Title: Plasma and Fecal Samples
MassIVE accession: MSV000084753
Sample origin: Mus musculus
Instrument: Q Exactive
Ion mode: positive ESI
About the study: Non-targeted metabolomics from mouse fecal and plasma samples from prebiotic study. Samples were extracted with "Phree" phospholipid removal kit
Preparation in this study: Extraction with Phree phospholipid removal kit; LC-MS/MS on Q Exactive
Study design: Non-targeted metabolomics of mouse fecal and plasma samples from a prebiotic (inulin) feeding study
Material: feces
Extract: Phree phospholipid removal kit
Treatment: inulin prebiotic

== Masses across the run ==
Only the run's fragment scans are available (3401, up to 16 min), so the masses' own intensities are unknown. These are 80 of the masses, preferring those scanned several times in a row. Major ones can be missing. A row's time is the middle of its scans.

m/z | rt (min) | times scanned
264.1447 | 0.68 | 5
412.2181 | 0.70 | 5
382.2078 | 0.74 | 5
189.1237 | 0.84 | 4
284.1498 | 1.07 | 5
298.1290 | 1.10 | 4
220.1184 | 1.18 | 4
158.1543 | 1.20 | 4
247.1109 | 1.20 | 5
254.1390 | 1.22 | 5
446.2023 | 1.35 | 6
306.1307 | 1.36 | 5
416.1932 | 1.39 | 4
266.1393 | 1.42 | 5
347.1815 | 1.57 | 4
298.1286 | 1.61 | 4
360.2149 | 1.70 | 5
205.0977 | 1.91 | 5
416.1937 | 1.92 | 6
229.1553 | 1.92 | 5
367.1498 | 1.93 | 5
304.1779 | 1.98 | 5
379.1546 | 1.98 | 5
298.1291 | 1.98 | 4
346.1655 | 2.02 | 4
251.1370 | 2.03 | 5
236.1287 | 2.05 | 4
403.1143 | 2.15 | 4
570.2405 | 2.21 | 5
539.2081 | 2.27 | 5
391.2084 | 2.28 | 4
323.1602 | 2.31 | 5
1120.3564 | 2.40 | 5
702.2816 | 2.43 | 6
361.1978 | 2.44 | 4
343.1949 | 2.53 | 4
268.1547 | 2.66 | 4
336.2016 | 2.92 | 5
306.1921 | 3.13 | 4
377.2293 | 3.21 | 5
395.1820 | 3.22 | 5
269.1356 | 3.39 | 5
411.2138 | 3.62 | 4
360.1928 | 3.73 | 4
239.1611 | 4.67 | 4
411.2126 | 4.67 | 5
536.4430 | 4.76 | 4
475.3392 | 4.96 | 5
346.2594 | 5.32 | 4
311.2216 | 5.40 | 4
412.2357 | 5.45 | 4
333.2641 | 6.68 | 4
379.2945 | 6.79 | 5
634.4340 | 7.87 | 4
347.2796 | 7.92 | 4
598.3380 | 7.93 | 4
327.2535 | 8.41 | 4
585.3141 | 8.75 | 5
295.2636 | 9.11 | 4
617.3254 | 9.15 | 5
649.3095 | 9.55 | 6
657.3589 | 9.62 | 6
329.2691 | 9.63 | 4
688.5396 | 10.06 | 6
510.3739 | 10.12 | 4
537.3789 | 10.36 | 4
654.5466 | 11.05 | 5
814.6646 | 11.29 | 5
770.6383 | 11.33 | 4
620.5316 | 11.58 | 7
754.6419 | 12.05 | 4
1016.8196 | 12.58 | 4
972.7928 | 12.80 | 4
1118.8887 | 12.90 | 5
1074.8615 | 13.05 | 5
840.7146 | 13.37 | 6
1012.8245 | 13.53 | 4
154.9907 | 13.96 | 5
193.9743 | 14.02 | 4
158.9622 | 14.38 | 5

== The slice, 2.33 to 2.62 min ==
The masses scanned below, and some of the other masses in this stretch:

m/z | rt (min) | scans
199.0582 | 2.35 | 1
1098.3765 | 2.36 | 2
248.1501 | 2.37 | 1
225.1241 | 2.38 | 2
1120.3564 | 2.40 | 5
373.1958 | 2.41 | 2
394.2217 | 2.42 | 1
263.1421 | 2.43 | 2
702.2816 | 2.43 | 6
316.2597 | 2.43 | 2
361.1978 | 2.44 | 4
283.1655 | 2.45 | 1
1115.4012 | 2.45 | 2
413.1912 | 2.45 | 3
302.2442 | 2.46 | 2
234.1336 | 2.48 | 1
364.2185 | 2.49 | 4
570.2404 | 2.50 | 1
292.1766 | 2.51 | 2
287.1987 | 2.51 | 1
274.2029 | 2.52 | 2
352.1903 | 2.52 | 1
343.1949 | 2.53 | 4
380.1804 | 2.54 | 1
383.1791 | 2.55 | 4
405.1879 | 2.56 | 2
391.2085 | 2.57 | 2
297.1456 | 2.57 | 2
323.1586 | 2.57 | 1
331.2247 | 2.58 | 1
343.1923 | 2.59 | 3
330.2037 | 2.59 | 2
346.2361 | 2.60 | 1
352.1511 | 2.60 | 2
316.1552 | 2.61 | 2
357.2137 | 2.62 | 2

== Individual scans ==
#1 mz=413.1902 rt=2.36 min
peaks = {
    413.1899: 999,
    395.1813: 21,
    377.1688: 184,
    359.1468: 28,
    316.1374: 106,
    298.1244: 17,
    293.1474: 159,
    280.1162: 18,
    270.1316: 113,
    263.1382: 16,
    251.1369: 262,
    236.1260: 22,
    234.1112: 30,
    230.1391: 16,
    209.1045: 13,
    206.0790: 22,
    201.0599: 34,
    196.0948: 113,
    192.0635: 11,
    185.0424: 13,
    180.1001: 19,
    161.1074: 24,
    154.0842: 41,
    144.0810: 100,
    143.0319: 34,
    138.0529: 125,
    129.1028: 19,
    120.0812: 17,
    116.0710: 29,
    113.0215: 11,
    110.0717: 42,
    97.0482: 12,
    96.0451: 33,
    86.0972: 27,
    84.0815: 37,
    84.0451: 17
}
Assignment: Ion formula probably C17H30N2NaO8+.
Peak formulas, by exact mass: 84.0451: C4H6NO+; 84.0815: C5H10N+; 86.0972: C5H12N+; 96.0451: C5H6NO+; 113.0215: C3H6NaO3+; 116.0710: C5H10NO2+; 120.0812: C8H10N+; 129.1028: C6H13N2O+; 138.0529: C5H9NNaO2+; 143.0319: C4H8NaO4+; 144.0810: C10H10N+; 154.0842: C6H13NNaO2+; 161.1074: C10H13N2+; 180.1001: C8H15NNaO2+; 185.0424: C6H10NaO5+; 192.0635: C8H11NNaO3+; 196.0948: C8H15NNaO3+; 206.0790: C9H13NNaO3+; 230.1391: C11H20NO4+; 234.1112: C11H17NNaO3+; 236.1260: C11H19NNaO3+; 251.1369: C11H20N2NaO3+; 263.1382: C12H20N2NaO3+; 270.1316: C11H21NNaO5+; 280.1162: C12H19NNaO5+; 293.1474: C13H22N2NaO4+; 316.1374: C12H23NNaO7+ loss of C5H7NO; 395.1813: C17H28N2NaO7+ loss of H2O; 413.1899: C17H30N2NaO8+ (precursor)

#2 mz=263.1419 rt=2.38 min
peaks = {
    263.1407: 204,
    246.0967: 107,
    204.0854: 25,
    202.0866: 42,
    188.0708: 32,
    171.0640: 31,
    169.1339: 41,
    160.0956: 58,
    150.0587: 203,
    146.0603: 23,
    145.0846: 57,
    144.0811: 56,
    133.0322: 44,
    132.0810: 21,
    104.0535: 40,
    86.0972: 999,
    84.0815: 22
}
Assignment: Tentatively Leu-met, CSCCC(NC(=O)C(N)CC(C)C)C(=O)O or a related isomer (C11H22N2O3S, [M+H]+). This scan alone may not settle the call.
Peak formulas, by exact mass: 86.0972: C5H12N+; 104.0535: C4H10NS+; 133.0322: C5H9O2S+; 144.0811: C10H10N+; 150.0587: C5H12NO2S+; 169.1339: C9H17N2O+ loss of C2H6O2S; 263.1407: C11H23N2O3S+ (precursor)
Structure candidates for C11H22N2O3S [M+H]+, most likely first: Leu-met, CSCCC(NC(=O)C(N)CC(C)C)C(=O)O 0.18; H-Ile-Met-OH, CCC(C)C(N)C(=O)NC(CCSC)C(=O)O 0.05; other 0.77

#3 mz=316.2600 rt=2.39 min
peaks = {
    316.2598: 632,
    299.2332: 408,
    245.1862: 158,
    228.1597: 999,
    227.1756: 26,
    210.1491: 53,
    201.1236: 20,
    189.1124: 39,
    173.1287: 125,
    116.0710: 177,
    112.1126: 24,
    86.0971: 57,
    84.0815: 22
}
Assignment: C16H34N3O3+; most likely C16H33N3O3 as [M+H]+. No structure assigned.
Peak formulas, by exact mass: 86.0971: C5H12N+; 116.0710: C5H10NO2+; 173.1287: C8H17N2O2+; 228.1597: C12H22NO3+ loss of C4H12N2; 245.1862: C12H25N2O3+ loss of C4H9N; 299.2332: C16H31N2O3+ loss of NH3; 316.2598: C16H34N3O3+ (precursor)
Structure candidates for C16H33N3O3 [M+H]+, most likely first: NCCCCNCCCNC(=O)CCCCCCCC(=O)O (in silico) 0.09; NCCCNCCCCNC(=O)CCCCCCCC(=O)O (in silico) 0.07; other 0.84

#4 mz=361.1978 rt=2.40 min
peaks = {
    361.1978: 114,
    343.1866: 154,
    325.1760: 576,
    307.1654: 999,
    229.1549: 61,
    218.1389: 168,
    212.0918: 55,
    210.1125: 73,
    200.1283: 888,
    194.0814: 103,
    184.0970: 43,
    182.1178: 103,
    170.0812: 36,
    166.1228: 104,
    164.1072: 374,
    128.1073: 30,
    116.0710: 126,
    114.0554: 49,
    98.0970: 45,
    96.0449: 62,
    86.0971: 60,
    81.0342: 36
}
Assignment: C16H29N2O7+; most likely C16H28N2O7 as [M+H]+. No structure assigned.
Peak formulas, by exact mass: 86.0971: C5H12N+; 96.0449: C5H6NO+; 98.0970: C6H12N+; 114.0554: C5H8NO2+; 116.0710: C5H10NO2+; 164.1072: C10H14NO+; 166.1228: C10H16NO+; 182.1178: C10H16NO2+; 184.0970: C9H14NO3+; 194.0814: C10H12NO3+; 200.1283: C10H18NO3+; 210.1125: C11H16NO3+; 212.0918: C10H14NO4+; 218.1389: C10H20NO4+; 229.1549: C11H21N2O3+; 307.1654: C16H23N2O4+ loss of 3 H2O; 325.1760: C16H25N2O5+ loss of 2 H2O; 343.1866: C16H27N2O6+ loss of H2O; 361.1978: C16H29N2O7+ (precursor)

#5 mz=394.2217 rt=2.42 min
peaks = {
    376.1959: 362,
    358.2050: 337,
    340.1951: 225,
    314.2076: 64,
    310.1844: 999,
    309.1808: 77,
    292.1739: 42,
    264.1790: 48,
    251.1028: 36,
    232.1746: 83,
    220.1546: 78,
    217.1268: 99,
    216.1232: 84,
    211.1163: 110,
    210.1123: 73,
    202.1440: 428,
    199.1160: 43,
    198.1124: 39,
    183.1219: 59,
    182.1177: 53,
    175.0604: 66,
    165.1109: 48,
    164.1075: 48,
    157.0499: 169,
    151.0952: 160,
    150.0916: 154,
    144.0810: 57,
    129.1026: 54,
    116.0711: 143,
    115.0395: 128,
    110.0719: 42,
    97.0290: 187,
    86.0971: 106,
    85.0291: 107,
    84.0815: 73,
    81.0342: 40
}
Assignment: Small ions: 150.0916 C9H12NO+, 144.0810 C10H10N+, 129.1026 C6H13N2O+, 116.0711 C5H10NO2+, 115.0395 C5H7O3+, 97.0290 C5H5O2+, 86.0971 C5H12N+, 85.0291 C4H5O2+, 84.0815 C5H10N+.

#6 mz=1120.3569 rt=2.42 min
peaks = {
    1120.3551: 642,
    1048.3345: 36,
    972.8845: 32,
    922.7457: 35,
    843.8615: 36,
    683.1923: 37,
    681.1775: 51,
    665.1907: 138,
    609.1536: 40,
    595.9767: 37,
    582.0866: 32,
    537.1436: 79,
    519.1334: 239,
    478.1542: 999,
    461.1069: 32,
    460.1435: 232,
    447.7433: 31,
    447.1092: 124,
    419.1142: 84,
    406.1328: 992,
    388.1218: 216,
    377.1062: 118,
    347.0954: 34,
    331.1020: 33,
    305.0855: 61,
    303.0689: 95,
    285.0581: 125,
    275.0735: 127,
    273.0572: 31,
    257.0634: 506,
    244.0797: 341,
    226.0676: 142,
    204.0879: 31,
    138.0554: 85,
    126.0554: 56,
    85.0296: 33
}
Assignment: Small ions: 138.0554 C7H8NO2+, 126.0554 C6H8NO2+.

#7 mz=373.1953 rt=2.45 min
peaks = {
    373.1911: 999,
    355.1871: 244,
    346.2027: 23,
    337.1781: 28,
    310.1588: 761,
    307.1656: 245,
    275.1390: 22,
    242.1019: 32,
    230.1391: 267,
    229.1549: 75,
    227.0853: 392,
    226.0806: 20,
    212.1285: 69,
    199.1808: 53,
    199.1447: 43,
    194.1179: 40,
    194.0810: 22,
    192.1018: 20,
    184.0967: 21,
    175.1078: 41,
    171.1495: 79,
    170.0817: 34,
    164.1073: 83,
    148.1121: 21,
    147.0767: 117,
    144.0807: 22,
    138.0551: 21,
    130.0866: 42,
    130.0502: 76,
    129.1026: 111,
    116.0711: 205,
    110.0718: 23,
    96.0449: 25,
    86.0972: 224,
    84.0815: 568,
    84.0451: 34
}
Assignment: Small ions: 147.0767 C5H11N2O3+, 130.0866 C6H12NO2+, 130.0502 C5H8NO3+, 129.1026 C6H13N2O+, 116.0711 C5H10NO2+, 86.0972 C5H12N+, 84.0815 C5H10N+. Commonly read as 86.0972 (leucine or isoleucine immonium), 84.0815 (lysine or pipecolate immonium), though other structures fit.

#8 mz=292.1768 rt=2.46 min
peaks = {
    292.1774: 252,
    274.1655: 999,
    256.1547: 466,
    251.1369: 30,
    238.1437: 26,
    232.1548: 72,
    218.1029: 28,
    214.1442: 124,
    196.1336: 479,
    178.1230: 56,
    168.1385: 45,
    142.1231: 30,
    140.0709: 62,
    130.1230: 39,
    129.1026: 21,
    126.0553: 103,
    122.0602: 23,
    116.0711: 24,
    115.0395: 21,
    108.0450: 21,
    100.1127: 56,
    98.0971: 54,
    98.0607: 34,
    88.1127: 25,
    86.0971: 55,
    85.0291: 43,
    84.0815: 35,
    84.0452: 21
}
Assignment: C13H26NO6+; most likely C13H25NO6 as [M+H]+. No structure assigned.
Peak formulas, by exact mass: 85.0291: C4H5O2+; 86.0971: C5H12N+; 98.0971: C6H12N+; 100.1127: C6H14N+; 126.0553: C6H8NO2+; 140.0709: C7H10NO2+; 168.1385: C10H18NO+; 178.1230: C11H16NO+; 196.1336: C11H18NO2+; 214.1442: C11H20NO3+ loss of C2H6O3; 232.1548: C11H22NO4+ loss of C2H4O2; 256.1547: C13H22NO4+ loss of 2 H2O; 274.1655: C13H24NO5+ loss of H2O; 292.1774: C13H26NO6+ (precursor)

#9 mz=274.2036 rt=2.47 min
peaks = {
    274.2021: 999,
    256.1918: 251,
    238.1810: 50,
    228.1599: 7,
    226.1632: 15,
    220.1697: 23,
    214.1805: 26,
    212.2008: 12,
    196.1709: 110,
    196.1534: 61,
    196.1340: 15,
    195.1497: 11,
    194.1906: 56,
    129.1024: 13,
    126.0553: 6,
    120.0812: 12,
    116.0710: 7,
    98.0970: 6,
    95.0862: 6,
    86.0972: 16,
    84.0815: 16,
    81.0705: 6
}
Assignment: C14H28NO4+; most likely C14H27NO4 as [M+H]+. No structure assigned.
Peak formulas, by exact mass: 84.0815: C5H10N+; 86.0972: C5H12N+; 120.0812: C8H10N+; 194.1906: C13H24N+ loss of CH4O4; 196.1340: C11H18NO2+; 196.1709: C12H22NO+ loss of C2H6O3; 212.2008: C13H26NO+ loss of CH2O3; 214.1805: C12H24NO2+ loss of C2H4O2; 220.1697: C14H22NO+ loss of 3 H2O; 238.1810: C14H24NO2+ loss of 2 H2O; 256.1918: C14H26NO3+ loss of H2O; 274.2021: C14H28NO4+ (precursor)

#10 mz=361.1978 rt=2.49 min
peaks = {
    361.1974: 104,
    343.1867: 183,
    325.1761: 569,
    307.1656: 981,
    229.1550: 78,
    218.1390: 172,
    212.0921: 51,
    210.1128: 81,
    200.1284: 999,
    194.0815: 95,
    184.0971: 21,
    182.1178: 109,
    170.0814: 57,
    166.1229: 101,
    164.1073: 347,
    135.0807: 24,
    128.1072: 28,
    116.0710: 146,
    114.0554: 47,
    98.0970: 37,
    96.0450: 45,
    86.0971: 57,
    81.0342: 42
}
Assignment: C16H29N2O7+; most likely C16H28N2O7 as [M+H]+. No structure assigned. Class: Carboxylic acids and derivatives.
Peak formulas, by exact mass: 81.0342: C5H5O+; 86.0971: C5H12N+; 96.0450: C5H6NO+; 114.0554: C5H8NO2+; 116.0710: C5H10NO2+; 164.1073: C10H14NO+; 166.1229: C10H16NO+; 170.0814: C8H12NO3+; 182.1178: C10H16NO2+; 194.0815: C10H12NO3+; 200.1284: C10H18NO3+; 210.1128: C11H16NO3+; 212.0921: C10H14NO4+; 218.1390: C10H20NO4+; 229.1550: C11H21N2O3+; 307.1656: C16H23N2O4+ loss of 3 H2O; 325.1761: C16H25N2O5+ loss of 2 H2O; 343.1867: C16H27N2O6+ loss of H2O; 361.1974: C16H29N2O7+ (precursor)

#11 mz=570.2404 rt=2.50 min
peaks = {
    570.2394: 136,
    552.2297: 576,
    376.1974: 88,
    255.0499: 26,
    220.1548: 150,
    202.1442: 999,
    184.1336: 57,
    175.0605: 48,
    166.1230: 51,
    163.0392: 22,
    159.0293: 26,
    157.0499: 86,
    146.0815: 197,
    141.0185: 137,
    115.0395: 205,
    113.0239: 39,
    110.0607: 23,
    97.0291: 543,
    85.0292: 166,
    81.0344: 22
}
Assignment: Ion formula probably C23H40NO15+.
Peak formulas, by exact mass: 85.0292: C4H5O2+; 97.0291: C5H5O2+; 115.0395: C5H7O3+; 141.0185: C6H5O4+; 146.0815: C6H12NO3+; 157.0499: C7H9O4+; 166.1230: C10H16NO+; 175.0605: C7H11O5+; 184.1336: C10H18NO2+; 202.1442: C10H20NO3+; 220.1548: C10H22NO4+; 376.1974: C17H30NO8+; 552.2297: C23H38NO14+ loss of H2O; 570.2394: C23H40NO15+ (precursor)

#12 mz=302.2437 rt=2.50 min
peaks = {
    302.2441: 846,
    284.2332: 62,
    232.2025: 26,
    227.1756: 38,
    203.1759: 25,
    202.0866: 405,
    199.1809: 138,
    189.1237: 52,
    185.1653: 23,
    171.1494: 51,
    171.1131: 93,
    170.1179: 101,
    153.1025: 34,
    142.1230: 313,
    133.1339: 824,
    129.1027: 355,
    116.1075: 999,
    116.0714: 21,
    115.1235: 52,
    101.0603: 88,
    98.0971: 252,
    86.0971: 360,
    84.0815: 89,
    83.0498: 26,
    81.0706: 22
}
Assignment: C15H32N3O3+; most likely C15H31N3O3 as [M+H]+. No structure assigned. Class: Carboxylic acids and derivatives.
Peak formulas, by exact mass: 84.0815: C5H10N+; 86.0971: C5H12N+; 98.0971: C6H12N+; 101.0603: C5H9O2+; 115.1235: C6H15N2+; 116.1075: C6H14NO+; 129.1027: C6H13N2O+; 133.1339: C6H17N2O+; 142.1230: C8H16NO+; 170.1179: C9H16NO2+; 171.1131: C8H15N2O2+; 171.1494: C9H19N2O+; 189.1237: C8H17N2O3+; 199.1809: C11H23N2O+; 284.2332: C15H30N3O2+ loss of H2O; 302.2441: C15H32N3O3+ (precursor)

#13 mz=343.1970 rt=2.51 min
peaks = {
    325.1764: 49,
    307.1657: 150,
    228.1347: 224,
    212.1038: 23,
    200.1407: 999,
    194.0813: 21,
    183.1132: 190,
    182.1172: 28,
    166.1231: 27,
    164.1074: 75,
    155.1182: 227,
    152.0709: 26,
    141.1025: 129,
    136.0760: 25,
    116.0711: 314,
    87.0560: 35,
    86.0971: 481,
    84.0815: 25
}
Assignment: C15H27N4O5+; most likely C15H26N4O5 as [M+H]+. No structure assigned.
Peak formulas, by exact mass: 86.0971: C5H12N+; 116.0711: C5H10NO2+; 141.1025: C7H13N2O+; 155.1182: C8H15N2O+; 164.1074: C10H14NO+; 183.1132: C9H15N2O2+; 200.1407: C9H18N3O2+; 228.1347: C10H18N3O3+

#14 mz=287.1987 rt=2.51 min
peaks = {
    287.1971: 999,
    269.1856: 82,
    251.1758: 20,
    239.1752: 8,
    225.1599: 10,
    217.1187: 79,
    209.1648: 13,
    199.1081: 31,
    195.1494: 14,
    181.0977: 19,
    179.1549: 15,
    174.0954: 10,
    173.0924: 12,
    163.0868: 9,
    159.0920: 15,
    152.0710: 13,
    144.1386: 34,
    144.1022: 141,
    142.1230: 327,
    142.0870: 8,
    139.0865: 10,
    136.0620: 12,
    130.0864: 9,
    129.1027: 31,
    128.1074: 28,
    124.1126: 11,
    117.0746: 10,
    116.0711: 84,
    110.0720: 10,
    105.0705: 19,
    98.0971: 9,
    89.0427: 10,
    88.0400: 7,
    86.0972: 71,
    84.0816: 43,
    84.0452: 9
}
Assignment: Small ions: 144.1386 C8H18NO+, 144.1022 C7H14NO2+, 142.1230 C8H16NO+, 129.1027 C6H13N2O+, 128.1074 C7H14NO+, 116.0711 C5H10NO2+, 105.0705 C8H9+, 86.0972 C5H12N+, 84.0816 C5H10N+. Commonly read as 86.0972 (leucine or isoleucine immonium), though other structures fit.

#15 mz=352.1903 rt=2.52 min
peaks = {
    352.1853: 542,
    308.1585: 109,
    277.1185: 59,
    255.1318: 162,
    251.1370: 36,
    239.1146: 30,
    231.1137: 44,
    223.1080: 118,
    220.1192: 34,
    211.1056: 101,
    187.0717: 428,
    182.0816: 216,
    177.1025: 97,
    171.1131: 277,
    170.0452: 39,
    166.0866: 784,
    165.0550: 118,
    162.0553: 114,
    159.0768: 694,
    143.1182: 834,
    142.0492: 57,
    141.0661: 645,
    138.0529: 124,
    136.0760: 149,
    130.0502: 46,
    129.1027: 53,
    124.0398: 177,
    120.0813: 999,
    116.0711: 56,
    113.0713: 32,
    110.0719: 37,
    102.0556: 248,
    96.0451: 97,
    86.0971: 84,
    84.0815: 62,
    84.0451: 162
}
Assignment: Small ions: 159.0768 C6H11N2O3+, 143.1182 C7H15N2O+, 141.0661 C6H9N2O2+, 136.0760 C8H10NO+, 129.1027 C6H13N2O+, 124.0398 C6H6NO2+, 120.0813 C8H10N+, 116.0711 C5H10NO2+, 102.0556 C4H8NO2+, 96.0451 C5H6NO+, 86.0971 C5H12N+, 84.0815 C5H10N+, 84.0451 C4H6NO+. Commonly read as 120.0813 (phenylalanine immonium), 84.0451 (glutamate or glutamine fragment), though other structures fit. Ranked ion formulas (unconfirmed): C14H30N3O5S+, score 0.33.

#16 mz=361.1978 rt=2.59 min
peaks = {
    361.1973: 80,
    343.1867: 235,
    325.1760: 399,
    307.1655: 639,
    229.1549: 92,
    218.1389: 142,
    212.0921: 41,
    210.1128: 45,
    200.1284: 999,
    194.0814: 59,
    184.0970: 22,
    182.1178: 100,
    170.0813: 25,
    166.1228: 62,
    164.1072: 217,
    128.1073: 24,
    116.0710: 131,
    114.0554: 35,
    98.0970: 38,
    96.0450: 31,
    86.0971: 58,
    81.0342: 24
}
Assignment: C16H29N2O7+; most likely C16H28N2O7 as [M+H]+. No structure assigned.
Peak formulas, by exact mass: 86.0971: C5H12N+; 116.0710: C5H10NO2+; 164.1072: C10H14NO+; 166.1228: C10H16NO+; 182.1178: C10H16NO2+; 194.0814: C10H12NO3+; 200.1284: C10H18NO3+; 210.1128: C11H16NO3+; 212.0921: C10H14NO4+; 218.1389: C10H20NO4+; 229.1549: C11H21N2O3+; 307.1655: C16H23N2O4+ loss of 3 H2O; 325.1760: C16H25N2O5+ loss of 2 H2O; 343.1867: C16H27N2O6+ loss of H2O; 361.1973: C16H29N2O7+ (precursor)

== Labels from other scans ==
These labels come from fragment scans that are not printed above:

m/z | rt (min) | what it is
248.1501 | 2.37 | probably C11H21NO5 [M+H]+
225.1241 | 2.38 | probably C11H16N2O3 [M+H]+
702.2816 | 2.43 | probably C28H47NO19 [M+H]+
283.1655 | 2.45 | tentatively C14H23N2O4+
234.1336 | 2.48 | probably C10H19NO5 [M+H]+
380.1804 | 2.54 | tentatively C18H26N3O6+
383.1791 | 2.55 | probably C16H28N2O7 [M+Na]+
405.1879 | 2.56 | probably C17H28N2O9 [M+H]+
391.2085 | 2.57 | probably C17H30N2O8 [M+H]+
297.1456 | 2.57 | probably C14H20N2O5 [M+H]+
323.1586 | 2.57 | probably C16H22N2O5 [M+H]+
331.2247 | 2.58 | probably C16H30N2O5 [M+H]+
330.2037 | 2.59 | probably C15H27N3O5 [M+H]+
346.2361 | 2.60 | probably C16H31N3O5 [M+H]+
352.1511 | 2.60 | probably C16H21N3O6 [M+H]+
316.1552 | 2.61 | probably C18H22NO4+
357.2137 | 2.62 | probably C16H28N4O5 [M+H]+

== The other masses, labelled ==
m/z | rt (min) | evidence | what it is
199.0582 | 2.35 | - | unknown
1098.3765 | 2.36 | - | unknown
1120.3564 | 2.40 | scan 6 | unknown
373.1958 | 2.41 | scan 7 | unknown
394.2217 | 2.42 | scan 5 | unknown
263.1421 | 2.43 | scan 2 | tentatively Leu-met or an isomer, C11H22N2O3S [M+H]+
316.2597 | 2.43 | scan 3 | probably C16H33N3O3 [M+H]+
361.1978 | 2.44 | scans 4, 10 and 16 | probably C16H28N2O7 [M+H]+
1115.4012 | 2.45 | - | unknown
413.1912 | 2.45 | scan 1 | tentatively C17H30N2NaO8+
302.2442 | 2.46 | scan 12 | probably C15H31N3O3 [M+H]+
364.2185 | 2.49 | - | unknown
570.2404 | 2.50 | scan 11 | tentatively C23H40NO15+
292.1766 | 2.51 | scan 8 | probably C13H25NO6 [M+H]+
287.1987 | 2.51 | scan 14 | unknown
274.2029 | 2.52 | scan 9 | probably C14H27NO4 [M+H]+
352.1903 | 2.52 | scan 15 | unknown
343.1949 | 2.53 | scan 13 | probably C15H26N4O5 [M+H]+
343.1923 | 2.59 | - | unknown